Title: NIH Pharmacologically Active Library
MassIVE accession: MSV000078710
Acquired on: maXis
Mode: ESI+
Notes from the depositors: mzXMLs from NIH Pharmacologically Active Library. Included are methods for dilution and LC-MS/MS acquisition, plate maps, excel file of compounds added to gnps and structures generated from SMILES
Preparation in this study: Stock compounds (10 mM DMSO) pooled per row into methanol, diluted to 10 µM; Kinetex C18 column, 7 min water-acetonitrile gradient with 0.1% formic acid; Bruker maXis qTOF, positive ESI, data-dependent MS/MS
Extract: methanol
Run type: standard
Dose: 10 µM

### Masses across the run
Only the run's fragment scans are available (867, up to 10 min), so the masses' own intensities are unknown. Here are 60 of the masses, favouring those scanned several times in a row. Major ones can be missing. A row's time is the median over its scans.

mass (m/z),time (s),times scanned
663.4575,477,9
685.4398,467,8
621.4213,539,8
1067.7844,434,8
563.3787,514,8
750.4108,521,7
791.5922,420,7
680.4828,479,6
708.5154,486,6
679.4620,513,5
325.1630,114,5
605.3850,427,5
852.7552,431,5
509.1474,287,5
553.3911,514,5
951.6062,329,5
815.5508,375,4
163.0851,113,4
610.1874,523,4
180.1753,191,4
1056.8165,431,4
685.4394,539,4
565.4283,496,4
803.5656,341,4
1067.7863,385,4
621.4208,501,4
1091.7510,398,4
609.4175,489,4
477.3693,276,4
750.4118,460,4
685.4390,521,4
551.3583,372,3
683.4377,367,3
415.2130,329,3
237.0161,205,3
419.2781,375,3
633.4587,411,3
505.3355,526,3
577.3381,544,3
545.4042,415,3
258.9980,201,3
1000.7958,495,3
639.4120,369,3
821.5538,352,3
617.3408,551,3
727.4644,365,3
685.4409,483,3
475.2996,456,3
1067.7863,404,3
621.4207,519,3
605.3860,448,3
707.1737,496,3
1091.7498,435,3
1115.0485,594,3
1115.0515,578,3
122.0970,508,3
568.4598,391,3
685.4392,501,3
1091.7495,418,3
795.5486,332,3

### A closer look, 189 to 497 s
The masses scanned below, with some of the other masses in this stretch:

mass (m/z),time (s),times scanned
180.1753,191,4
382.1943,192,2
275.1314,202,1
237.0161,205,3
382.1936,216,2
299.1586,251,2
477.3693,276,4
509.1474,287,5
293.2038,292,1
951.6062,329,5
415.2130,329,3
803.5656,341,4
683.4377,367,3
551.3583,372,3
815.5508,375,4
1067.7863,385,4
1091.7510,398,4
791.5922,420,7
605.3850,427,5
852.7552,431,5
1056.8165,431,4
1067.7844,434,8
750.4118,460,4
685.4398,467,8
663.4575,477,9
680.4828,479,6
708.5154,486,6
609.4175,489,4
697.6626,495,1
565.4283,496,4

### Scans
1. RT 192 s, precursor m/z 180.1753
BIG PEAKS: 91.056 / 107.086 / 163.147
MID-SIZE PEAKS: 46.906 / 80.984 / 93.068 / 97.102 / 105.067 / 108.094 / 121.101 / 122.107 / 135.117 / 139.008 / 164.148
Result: Ion formula C12H22N+; adduct and structure open. Estimated probability 1.00.

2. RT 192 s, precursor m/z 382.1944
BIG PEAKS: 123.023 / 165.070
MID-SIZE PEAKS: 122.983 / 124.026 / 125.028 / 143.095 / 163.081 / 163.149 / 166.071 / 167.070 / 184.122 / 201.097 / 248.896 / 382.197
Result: Benperidol, O=C(CCCN1CCC(n2c(=O)[nH]c3ccccc32)CC1)c1ccc(F)cc1; C22H24FN3O2, [M+H]+. No standard was run. Estimated probability 1.00. Class: Organooxygen compounds.
Ranked candidates for C22H24FN3O2 [M+H]+: Benperidol, O=C(CCCN1CCC(n2c(=O)[nH]c3ccccc32)CC1)c1ccc(F)cc1 (1.00); none of these (0.00)

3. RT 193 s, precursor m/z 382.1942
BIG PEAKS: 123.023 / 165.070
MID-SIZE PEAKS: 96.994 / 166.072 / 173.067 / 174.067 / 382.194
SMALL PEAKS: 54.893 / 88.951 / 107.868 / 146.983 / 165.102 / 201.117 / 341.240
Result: Benperidol, O=C(CCCN1CCC(n2c(=O)[nH]c3ccccc32)CC1)c1ccc(F)cc1; C22H24FN3O2, [M+H]+. No standard was run. Estimated probability 1.00.
Ranked candidates for C22H24FN3O2 [M+H]+: Benperidol, O=C(CCCN1CCC(n2c(=O)[nH]c3ccccc32)CC1)c1ccc(F)cc1 (1.00); none of these (0.00)

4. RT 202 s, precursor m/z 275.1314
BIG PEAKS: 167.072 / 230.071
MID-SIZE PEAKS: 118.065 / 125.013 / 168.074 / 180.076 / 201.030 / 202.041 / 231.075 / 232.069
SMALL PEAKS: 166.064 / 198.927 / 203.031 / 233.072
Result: chlorpheniramine, CN(C)CCC(c1ccc(Cl)cc1)c1ccccn1; C16H19ClN2, [M+H]+. No standard was run. Estimated probability 0.95. Class: Pyridines and derivatives.
Ranked candidates for C16H19ClN2 [M+H]+: chlorpheniramine, CN(C)CCC(c1ccc(Cl)cc1)c1ccccn1 (0.95); none of these (0.05)

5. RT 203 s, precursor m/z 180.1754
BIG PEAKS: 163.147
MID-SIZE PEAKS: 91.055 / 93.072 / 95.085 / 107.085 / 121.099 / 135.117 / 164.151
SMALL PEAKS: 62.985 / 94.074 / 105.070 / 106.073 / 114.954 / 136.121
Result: Ion formula C12H22N+; adduct and structure open. Estimated probability 1.00.

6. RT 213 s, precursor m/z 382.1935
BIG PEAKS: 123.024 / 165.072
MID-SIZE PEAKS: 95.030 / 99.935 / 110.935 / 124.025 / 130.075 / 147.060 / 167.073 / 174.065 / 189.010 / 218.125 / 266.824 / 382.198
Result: Benperidol, O=C(CCCN1CCC(n2c(=O)[nH]c3ccccc32)CC1)c1ccc(F)cc1; C22H24FN3O2, [M+H]+. No standard was run. Estimated probability 1.00. Class: Organooxygen compounds.
Ranked candidates for C22H24FN3O2 [M+H]+: Benperidol, O=C(CCCN1CCC(n2c(=O)[nH]c3ccccc32)CC1)c1ccc(F)cc1 (1.00); none of these (0.00)

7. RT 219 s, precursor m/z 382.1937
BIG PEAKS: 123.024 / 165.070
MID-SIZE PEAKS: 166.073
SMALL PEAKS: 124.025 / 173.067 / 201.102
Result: Benperidol, O=C(CCCN1CCC(n2c(=O)[nH]c3ccccc32)CC1)c1ccc(F)cc1; C22H24FN3O2, [M+H]+. No standard was run. Estimated probability 1.00.
Ranked candidates for C22H24FN3O2 [M+H]+: Benperidol, O=C(CCCN1CCC(n2c(=O)[nH]c3ccccc32)CC1)c1ccc(F)cc1 (1.00); none of these (0.00)

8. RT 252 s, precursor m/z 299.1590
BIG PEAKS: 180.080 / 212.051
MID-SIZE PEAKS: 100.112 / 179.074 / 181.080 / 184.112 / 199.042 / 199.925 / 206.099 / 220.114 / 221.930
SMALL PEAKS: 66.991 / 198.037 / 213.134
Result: Ion formula C18H23N2S+; adduct and structure open. Estimated probability 0.97. Class: Benzothiazines.

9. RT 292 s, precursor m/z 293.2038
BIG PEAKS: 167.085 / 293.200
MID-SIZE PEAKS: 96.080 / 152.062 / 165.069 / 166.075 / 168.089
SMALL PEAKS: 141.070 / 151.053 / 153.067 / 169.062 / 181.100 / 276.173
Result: C20H25N2+; most likely C20H24N2 as [M+H]+. No structure assigned. Estimated probability 0.98. Class: Benzene and substituted derivatives.
Ranked candidates for C20H24N2 [M+H]+: Aligeron, C=CCN1CCN(C(c2ccccc2)c2ccccc2)CC1 (0.22); 2-benzhydryl-2,7-diazaspiro[3.5]nonane, c1ccc(C(c2ccccc2)N2CC3(CCNCC3)C2)cc1 (0.10); 3-benzhydryl-8-methyl-3,8-diazabicyclo[3.2.1]octane, CN1C2CCC1CN(C(c1ccccc1)c1ccccc1)C2 (0.04); none of these (0.64)

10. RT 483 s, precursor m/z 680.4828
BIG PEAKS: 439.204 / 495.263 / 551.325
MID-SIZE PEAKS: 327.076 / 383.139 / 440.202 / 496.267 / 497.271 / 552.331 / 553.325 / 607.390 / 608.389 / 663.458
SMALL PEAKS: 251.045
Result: Ion formula C42H67NO4P+; adduct and structure open. Estimated probability 0.94. Class: Organic phosphoric acids and derivatives.

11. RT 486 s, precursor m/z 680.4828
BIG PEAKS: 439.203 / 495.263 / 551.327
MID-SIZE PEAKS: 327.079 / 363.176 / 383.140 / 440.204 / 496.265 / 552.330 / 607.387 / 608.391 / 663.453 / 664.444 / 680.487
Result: Ion formula C42H67NO4P+; adduct and structure open. Estimated probability 0.94. Class: Organic phosphoric acids and derivatives.

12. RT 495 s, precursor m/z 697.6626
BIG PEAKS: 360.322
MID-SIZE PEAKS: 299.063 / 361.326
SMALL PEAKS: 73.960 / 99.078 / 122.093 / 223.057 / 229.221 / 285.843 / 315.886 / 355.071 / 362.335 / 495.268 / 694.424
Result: Ion formula C44H86N2NaO2+; adduct and structure open. This ion alone may not settle the call. Estimated probability 0.92.

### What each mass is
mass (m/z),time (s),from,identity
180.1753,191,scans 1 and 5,C12H22N+
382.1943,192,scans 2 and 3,"Benperidol, C22H24FN3O2 [M+H]+"
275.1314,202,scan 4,"chlorpheniramine, C16H19ClN2 [M+H]+"
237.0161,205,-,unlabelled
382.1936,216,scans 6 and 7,"Benperidol, C22H24FN3O2 [M+H]+"
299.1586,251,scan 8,C18H23N2S+
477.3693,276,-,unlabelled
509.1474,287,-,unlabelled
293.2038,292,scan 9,probably C20H24N2 [M+H]+
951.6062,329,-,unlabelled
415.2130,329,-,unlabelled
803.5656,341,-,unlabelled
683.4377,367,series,"probably an ethoxylated polymer, in a series 44.026 Da apart in neutral mass"
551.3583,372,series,"probably an ethoxylated polymer, in a series 44.026 Da apart in neutral mass"
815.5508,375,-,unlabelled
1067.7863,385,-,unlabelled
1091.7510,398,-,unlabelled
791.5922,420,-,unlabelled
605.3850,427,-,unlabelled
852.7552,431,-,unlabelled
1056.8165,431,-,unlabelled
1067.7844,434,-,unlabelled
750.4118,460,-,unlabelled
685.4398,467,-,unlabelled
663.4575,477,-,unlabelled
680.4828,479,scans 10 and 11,C42H67NO4P+
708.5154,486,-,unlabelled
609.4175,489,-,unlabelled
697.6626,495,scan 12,probably C44H86N2NaO2+
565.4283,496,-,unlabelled